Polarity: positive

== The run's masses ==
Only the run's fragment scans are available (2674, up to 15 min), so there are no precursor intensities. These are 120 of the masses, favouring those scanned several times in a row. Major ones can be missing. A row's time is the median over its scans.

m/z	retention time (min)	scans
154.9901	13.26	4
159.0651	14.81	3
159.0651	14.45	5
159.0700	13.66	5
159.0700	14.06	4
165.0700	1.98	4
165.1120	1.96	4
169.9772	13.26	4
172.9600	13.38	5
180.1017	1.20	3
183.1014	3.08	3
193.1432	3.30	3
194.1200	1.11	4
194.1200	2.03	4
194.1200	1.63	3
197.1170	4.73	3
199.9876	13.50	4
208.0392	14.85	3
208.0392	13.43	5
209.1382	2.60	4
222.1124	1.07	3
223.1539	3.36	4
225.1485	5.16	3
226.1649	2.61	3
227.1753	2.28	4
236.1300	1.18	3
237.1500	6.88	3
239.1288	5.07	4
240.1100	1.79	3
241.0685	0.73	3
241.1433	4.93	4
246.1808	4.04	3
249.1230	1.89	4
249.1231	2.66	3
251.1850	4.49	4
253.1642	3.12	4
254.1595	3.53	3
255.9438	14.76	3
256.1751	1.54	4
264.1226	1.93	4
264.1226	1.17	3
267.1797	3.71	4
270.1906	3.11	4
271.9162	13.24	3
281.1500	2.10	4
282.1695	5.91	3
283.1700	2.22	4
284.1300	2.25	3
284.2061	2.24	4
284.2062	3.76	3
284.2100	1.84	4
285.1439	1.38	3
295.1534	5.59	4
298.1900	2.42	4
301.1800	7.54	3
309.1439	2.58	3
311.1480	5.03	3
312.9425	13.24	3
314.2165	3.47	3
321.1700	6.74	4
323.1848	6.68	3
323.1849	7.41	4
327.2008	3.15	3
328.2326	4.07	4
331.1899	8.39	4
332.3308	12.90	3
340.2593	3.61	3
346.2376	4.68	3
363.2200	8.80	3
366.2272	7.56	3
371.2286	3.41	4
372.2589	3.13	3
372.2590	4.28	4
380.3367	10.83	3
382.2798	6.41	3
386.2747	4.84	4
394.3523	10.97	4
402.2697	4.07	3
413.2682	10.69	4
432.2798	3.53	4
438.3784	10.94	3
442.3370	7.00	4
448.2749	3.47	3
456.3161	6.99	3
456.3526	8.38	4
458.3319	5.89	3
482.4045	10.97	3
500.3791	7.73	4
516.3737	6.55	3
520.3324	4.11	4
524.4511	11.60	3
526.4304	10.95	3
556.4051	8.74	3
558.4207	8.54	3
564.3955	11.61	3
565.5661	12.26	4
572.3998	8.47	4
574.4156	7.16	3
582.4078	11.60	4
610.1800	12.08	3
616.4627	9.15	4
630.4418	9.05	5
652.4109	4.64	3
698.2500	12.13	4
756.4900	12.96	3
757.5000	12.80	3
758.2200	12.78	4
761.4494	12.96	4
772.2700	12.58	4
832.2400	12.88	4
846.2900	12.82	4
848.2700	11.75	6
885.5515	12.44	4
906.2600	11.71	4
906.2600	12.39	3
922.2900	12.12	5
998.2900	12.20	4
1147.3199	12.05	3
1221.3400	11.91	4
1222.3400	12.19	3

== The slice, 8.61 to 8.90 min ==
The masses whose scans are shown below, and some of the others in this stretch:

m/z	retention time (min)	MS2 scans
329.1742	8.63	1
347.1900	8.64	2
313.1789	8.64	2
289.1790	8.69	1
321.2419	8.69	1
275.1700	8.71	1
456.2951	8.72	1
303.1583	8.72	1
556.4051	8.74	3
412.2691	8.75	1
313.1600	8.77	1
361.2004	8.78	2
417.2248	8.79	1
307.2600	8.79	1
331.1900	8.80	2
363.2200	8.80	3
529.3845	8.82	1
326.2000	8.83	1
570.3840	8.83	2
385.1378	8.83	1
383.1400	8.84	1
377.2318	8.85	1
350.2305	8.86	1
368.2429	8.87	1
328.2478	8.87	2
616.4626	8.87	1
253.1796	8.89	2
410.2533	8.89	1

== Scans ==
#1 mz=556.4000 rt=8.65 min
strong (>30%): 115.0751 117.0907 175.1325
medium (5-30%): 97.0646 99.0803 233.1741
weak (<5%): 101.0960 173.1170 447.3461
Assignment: Ranked ion formulas (unconfirmed): C34H54NO5+ 0.63. If C34H54NO5+: peaks explained: 447.3461 C28H47O4+, 233.1741 C12H25O4+, 175.1325 C9H19O3+, 173.1170 C9H17O3+, 117.0907 C6H13O2+, 115.0751 C6H11O2+, 101.0960 C6H13O+, 99.0803 C6H11O+, 97.0646 C6H9O+. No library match.

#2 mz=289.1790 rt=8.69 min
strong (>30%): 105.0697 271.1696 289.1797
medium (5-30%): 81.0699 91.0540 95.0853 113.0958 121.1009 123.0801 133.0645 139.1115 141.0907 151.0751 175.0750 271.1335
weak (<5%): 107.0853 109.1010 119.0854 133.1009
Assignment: Ion formula C18H25O3+; adduct and structure open. Estimated probability 0.99.
Peak assignments:
m/z 81.0699 C6H9+
m/z 91.0540 C7H7+
m/z 95.0853 C7H11+
m/z 105.0697 C8H9+
m/z 107.0853 C8H11+
m/z 109.1010 C8H13+
m/z 113.0958 C7H13O+
m/z 119.0854 C9H11+
m/z 123.0801 C8H11O+
m/z 133.0645 C9H9O+
m/z 139.1115 C9H15O+
m/z 141.0907 C8H13O2+
m/z 151.0751 C9H11O2+
m/z 175.0750 C11H11O2+
m/z 271.1696 C18H23O2+ loss of H2O
m/z 289.1797 C18H25O3+ (precursor)

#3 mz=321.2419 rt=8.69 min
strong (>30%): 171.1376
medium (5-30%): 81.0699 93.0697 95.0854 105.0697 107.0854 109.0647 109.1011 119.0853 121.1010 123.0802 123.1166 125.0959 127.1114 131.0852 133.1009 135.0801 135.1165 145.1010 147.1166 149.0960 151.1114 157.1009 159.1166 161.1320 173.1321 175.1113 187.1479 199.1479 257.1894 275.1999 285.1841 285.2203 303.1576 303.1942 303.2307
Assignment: Ion formula C20H33O3+; adduct and structure open. Estimated probability 1.00.
Peak assignments:
m/z 81.0699 C6H9+
m/z 93.0697 C7H9+
m/z 95.0854 C7H11+
m/z 105.0697 C8H9+
m/z 107.0854 C8H11+
m/z 109.0647 C7H9O+
m/z 109.1011 C8H13+
m/z 119.0853 C9H11+
m/z 123.0802 C8H11O+
m/z 123.1166 C9H15+
m/z 125.0959 C8H13O+
m/z 127.1114 C8H15O+
m/z 131.0852 C10H11+
m/z 135.0801 C9H11O+
m/z 135.1165 C10H15+
m/z 147.1166 C11H15+
m/z 149.0960 C10H13O+
m/z 151.1114 C10H15O+
m/z 157.1009 C12H13+
m/z 161.1320 C12H17+
m/z 171.1376 C10H19O2+
m/z 173.1321 C13H17+
m/z 175.1113 C12H15O+
m/z 187.1479 C14H19+
m/z 257.1894 C18H25O+
m/z 275.1999 C18H27O2+ loss of C2H6O
m/z 285.2203 C20H29O+ loss of 2 H2O
m/z 303.2307 C20H31O2+ loss of H2O

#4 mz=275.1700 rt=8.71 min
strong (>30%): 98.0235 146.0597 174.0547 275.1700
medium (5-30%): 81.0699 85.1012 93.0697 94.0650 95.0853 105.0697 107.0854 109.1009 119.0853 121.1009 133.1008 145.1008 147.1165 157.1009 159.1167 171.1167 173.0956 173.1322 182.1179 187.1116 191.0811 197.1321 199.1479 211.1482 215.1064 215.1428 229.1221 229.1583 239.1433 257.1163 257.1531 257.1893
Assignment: By mass alone: 98.0235 C4H4NO2+, 94.0650 C6H8N+. No confident formula. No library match.

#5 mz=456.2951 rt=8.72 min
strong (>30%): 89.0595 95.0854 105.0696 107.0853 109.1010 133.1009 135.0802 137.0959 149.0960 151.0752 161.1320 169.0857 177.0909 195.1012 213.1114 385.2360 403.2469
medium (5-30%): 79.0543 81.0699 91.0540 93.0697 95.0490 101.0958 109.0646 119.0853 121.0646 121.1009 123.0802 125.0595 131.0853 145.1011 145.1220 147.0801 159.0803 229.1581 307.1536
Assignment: Ion formula C24H42NO7+; adduct and structure open. Estimated probability 1.00.
Peak assignments:
m/z 79.0543 C6H7+
m/z 81.0699 C6H9+
m/z 91.0540 C7H7+
m/z 93.0697 C7H9+
m/z 95.0490 C6H7O+
m/z 95.0854 C7H11+
m/z 101.0958 C6H13O+
m/z 105.0696 C8H9+
m/z 107.0853 C8H11+
m/z 109.0646 C7H9O+
m/z 109.1010 C8H13+
m/z 119.0853 C9H11+
m/z 121.0646 C8H9O+
m/z 123.0802 C8H11O+
m/z 125.0595 C7H9O2+
m/z 131.0853 C10H11+
m/z 135.0802 C9H11O+
m/z 137.0959 C9H13O+
m/z 145.1220 C8H17O2+
m/z 147.0801 C10H11O+
m/z 149.0960 C10H13O+
m/z 151.0752 C9H11O2+
m/z 159.0803 C11H11O+
m/z 161.1320 C12H17+
m/z 169.0857 C9H13O3+
m/z 177.0909 C11H13O2+
m/z 195.1012 C11H15O3+
m/z 213.1114 C11H17O4+
m/z 229.1581 C16H21O+
m/z 385.2360 C24H33O4+
m/z 403.2469 C24H35O5+ loss of 2 H2O + NH3

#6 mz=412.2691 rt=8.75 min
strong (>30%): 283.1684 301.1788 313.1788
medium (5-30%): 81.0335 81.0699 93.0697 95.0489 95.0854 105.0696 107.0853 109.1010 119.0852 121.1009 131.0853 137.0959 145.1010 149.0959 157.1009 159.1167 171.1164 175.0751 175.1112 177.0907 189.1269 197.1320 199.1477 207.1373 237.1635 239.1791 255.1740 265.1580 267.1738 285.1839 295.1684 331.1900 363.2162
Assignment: C22H38NO6+; most likely C22H34O6 as [M+NH4]+. No structure assigned. Estimated probability 0.99.
Peak assignments:
m/z 81.0335 C5H5O+
m/z 81.0699 C6H9+
m/z 93.0697 C7H9+
m/z 95.0489 C6H7O+
m/z 95.0854 C7H11+
m/z 105.0696 C8H9+
m/z 107.0853 C8H11+
m/z 109.1010 C8H13+
m/z 119.0852 C9H11+
m/z 131.0853 C10H11+
m/z 137.0959 C9H13O+
m/z 149.0959 C10H13O+
m/z 157.1009 C12H13+
m/z 171.1164 C13H15+
m/z 175.0751 C11H11O2+
m/z 175.1112 C12H15O+
m/z 177.0907 C11H13O2+
m/z 189.1269 C13H17O+
m/z 197.1320 C15H17+
m/z 199.1477 C15H19+
m/z 207.1373 C13H19O2+
m/z 265.1580 C19H21O+
m/z 267.1738 C19H23O+
m/z 283.1684 C19H23O2+
m/z 285.1839 C19H25O2+
m/z 295.1684 C20H23O2+
m/z 301.1788 C19H25O3+
m/z 313.1788 C20H25O3+
m/z 331.1900 C20H27O4+
m/z 363.2162 C21H31O5+

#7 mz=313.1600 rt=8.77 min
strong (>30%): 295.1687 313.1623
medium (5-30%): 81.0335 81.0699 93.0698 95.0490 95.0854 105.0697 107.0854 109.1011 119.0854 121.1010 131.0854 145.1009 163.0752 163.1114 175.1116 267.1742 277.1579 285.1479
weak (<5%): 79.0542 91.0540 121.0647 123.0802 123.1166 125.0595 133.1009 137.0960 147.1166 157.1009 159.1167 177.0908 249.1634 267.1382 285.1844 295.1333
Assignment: By mass alone: 163.1114 C11H15O+, 157.1009 C12H13+, 147.1166 C11H15+, 137.0960 C9H13O+, 131.0854 C10H11+, 123.1166 C9H15+, 123.0802 C8H11O+, 121.0647 C8H9O+, 119.0854 C9H11+, 109.1011 C8H13+, 107.0854 C8H11+, 105.0697 C8H9+, 95.0854 C7H11+, 95.0490 C6H7O+, 93.0698 C7H9+, 91.0540 C7H7+, 81.0699 C6H9+, 81.0335 C5H5O+, 79.0542 C6H7+. No confident formula. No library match.

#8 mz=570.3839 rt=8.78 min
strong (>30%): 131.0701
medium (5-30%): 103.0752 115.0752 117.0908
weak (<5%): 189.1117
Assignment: Ranked ion formulas (unconfirmed): C27H56NO11+ 0.62. The first would be C27H52O11 as [M+NH4]+. If C27H56NO11+: fragment formulas: 189.1117 C9H17O4+, 131.0701 C6H11O3+, 117.0908 C6H13O2+, 115.0752 C6H11O2+, 103.0752 C5H11O2+. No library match.

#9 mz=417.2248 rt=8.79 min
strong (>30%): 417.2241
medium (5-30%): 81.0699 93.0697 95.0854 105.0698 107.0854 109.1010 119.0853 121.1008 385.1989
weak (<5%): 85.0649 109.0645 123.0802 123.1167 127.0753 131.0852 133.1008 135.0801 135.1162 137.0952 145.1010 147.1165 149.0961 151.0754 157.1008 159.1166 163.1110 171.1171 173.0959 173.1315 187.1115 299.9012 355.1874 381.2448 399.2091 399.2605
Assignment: Elutes with scan 6, and the two masses fit one molecule, C22H34O6, as [M+NH4]+ there and [M+Na]+ here. So this ion is probably C22H34NaO6+.
Peak assignments:
m/z 81.0699 C6H9+
m/z 85.0649 C5H9O+
m/z 93.0697 C7H9+
m/z 95.0854 C7H11+
m/z 105.0698 C8H9+
m/z 107.0854 C8H11+
m/z 109.0645 C7H9O+
m/z 109.1010 C8H13+
m/z 119.0853 C9H11+
m/z 123.0802 C8H11O+
m/z 123.1167 C9H15+
m/z 127.0753 C7H11O2+
m/z 131.0852 C10H11+
m/z 135.0801 C9H11O+
m/z 135.1162 C10H15+
m/z 137.0952 C9H13O+
m/z 147.1165 C11H15+
m/z 149.0961 C10H13O+
m/z 151.0754 C9H11O2+
m/z 157.1008 C12H13+
m/z 163.1110 C11H15O+
m/z 171.1171 C13H15+
m/z 173.0959 C12H13O+
m/z 173.1315 C13H17+
m/z 187.1115 C13H15O+
m/z 355.1874 C20H28NaO4+ loss of C2H6O2
m/z 385.1989 C21H30NaO5+ loss of CH4O
m/z 417.2241 C22H34NaO6+ (precursor)

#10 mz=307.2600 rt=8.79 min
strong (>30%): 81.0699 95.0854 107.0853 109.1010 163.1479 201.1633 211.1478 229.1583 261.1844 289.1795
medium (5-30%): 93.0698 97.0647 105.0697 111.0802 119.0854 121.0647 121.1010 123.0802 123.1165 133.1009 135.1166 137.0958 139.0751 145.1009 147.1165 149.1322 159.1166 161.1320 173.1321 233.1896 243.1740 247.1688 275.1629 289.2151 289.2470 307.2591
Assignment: By mass alone: 107.0853 C8H11+, 105.0697 C8H9+, 97.0647 C6H9O+, 95.0854 C7H11+, 93.0698 C7H9+, 81.0699 C6H9+. No confident formula. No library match.

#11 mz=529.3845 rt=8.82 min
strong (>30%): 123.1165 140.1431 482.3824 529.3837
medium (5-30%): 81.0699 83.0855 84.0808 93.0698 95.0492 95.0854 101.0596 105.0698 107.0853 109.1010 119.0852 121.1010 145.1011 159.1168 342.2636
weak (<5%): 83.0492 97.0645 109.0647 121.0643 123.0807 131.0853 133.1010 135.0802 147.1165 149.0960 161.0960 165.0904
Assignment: C28H53N2O7+; most likely C28H52N2O7 as [M+H]+. No structure assigned. Estimated probability 0.85.
Peak assignments:
m/z 81.0699 C6H9+
m/z 83.0492 C5H7O+
m/z 83.0855 C6H11+
m/z 84.0808 C5H10N+
m/z 93.0698 C7H9+
m/z 95.0492 C6H7O+
m/z 95.0854 C7H11+
m/z 97.0645 C6H9O+
m/z 101.0596 C5H9O2+
m/z 105.0698 C8H9+
m/z 107.0853 C8H11+
m/z 109.0647 C7H9O+
m/z 109.1010 C8H13+
m/z 119.0852 C9H11+
m/z 121.0643 C8H9O+
m/z 123.0807 C8H11O+
m/z 123.1165 C9H15+
m/z 131.0853 C10H11+
m/z 135.0802 C9H11O+
m/z 140.1431 C9H18N+
m/z 147.1165 C11H15+
m/z 149.0960 C10H13O+
m/z 161.0960 C11H13O+
m/z 165.0904 C10H13O2+
m/z 342.2636 C19H36NO4+
m/z 529.3837 C28H53N2O7+ (precursor)

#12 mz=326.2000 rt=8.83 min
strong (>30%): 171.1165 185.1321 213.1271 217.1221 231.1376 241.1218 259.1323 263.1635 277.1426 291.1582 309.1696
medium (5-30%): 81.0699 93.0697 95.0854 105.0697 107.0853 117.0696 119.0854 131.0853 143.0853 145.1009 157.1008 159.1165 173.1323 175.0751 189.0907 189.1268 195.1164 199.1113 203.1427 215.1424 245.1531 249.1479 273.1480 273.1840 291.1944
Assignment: Likely calcium adduct ion: CaC16H32NO3+. Estimated probability 0.65.

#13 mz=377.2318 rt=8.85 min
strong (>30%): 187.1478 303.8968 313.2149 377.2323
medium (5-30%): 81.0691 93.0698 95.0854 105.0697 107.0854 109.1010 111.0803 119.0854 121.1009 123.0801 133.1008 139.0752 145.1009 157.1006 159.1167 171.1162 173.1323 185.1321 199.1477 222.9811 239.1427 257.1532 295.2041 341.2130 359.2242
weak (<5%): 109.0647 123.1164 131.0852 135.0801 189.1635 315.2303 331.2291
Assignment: Ion formula C22H33O5+; adduct and structure open. Estimated probability 1.00.
Peak assignments:
m/z 81.0691 C6H9+
m/z 93.0698 C7H9+
m/z 95.0854 C7H11+
m/z 105.0697 C8H9+
m/z 107.0854 C8H11+
m/z 109.0647 C7H9O+
m/z 109.1010 C8H13+
m/z 111.0803 C7H11O+
m/z 119.0854 C9H11+
m/z 123.0801 C8H11O+
m/z 123.1164 C9H15+
m/z 131.0852 C10H11+
m/z 135.0801 C9H11O+
m/z 139.0752 C8H11O2+
m/z 157.1006 C12H13+
m/z 171.1162 C13H15+
m/z 173.1323 C13H17+
m/z 185.1321 C14H17+
m/z 187.1478 C14H19+
m/z 189.1635 C14H21+
m/z 199.1477 C15H19+
m/z 257.1532 C17H21O2+
m/z 313.2149 C21H29O2+ loss of CH2O2 + H2O
m/z 315.2303 C21H31O2+ loss of CH2O3
m/z 377.2323 C22H33O5+ (precursor)

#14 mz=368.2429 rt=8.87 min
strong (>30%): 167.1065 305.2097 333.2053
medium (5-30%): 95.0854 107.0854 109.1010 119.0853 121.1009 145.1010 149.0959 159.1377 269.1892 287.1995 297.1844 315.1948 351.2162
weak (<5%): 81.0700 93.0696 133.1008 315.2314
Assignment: Ion formula C20H34NO5+; adduct and structure open. Estimated probability 1.00.
Peak assignments:
m/z 81.0700 C6H9+
m/z 93.0696 C7H9+
m/z 95.0854 C7H11+
m/z 107.0854 C8H11+
m/z 109.1010 C8H13+
m/z 119.0853 C9H11+
m/z 149.0959 C10H13O+
m/z 159.1377 C9H19O2+
m/z 167.1065 C10H15O2+
m/z 269.1892 C19H25O+
m/z 287.1995 C19H27O2+
m/z 297.1844 C20H25O2+
m/z 305.2097 C19H29O3+ loss of CH5NO2
m/z 315.1948 C20H27O3+ loss of 2 H2O + NH3
m/z 333.2053 C20H29O4+ loss of H2O + NH3
m/z 351.2162 C20H31O5+ loss of NH3

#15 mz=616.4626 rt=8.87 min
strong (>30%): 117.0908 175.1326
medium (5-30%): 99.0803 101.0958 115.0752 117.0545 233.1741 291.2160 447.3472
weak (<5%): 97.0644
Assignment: [M+NH4]+ of C30H62O11: PPG (10), CC(O)COC(C)COC(C)COC(C)COC(C)COC(C)COC(C)COC(C)COC(C)COC(C)CO, or an isomer much like it. Estimated probability 0.93. Class: Organooxygen compounds.
Ranked candidates for C30H62O11 [M+NH4]+:
PPG (10), CC(O)COC(C)COC(C)COC(C)COC(C)COC(C)COC(C)COC(C)COC(C)COC(C)CO: 47%
CC(O)COC(C)COC(C)COC(C)COC(C)COCC(C)OCC(C)OCC(C)OCC(C)OCC(C)O: 10%
not listed: 43%
Peak assignments:
m/z 97.0644 C6H9O+
m/z 99.0803 C6H11O+
m/z 101.0958 C6H13O+
m/z 115.0752 C6H11O2+
m/z 117.0545 C5H9O3+
m/z 117.0908 C6H13O2+
m/z 175.1326 C9H19O3+
m/z 233.1741 C12H25O4+
m/z 291.2160 C15H31O5+

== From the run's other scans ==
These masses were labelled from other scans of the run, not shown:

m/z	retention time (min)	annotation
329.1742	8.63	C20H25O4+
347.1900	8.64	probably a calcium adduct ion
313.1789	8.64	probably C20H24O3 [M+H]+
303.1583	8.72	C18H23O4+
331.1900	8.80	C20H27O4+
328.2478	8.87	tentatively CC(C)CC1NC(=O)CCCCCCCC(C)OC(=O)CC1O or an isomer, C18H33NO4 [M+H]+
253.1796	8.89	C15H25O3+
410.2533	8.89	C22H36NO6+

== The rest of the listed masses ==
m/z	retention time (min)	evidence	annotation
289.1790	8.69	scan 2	C18H25O3+
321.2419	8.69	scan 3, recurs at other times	C20H33O3+ (perhaps background, or a peak's tail)
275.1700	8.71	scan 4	unassigned
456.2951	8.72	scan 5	C24H42NO7+
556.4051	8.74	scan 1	unassigned
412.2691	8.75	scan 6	probably C22H34O6 [M+NH4]+
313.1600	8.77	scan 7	unassigned
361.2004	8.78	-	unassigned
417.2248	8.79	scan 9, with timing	probably [M+Na]+ of the molecule that gives 412.2691 (C22H34O6)
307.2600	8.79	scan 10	unassigned
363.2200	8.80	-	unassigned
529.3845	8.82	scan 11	probably C28H52N2O7 [M+H]+
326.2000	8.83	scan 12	probably a calcium adduct ion
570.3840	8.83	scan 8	unassigned
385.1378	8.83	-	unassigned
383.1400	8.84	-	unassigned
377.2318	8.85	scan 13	C22H33O5+
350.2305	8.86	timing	probably [M+Na]+ of the molecule that gives 328.2478 (tentatively CC(C)CC1NC(=O)CCCCCCCC(C)OC(=O)CC1O or an isomer)
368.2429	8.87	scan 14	C20H34NO5+
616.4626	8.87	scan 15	PPG (10) or an isomer, C30H62O11 [M+NH4]+, usually a lab contaminant

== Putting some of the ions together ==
- At 8.75 min, 2 masses probably come from one molecule, C22H34O6: 412.2691 [M+NH4]+ and 417.2248 [M+Na]+.
- At 8.87 min, 2 masses probably come from one molecule, tentatively CC(C)CC1NC(=O)CCCCCCCC(C)OC(=O)CC1O or an isomer (C18H33NO4): 328.2478 [M+H]+ and 350.2305 [M+Na]+.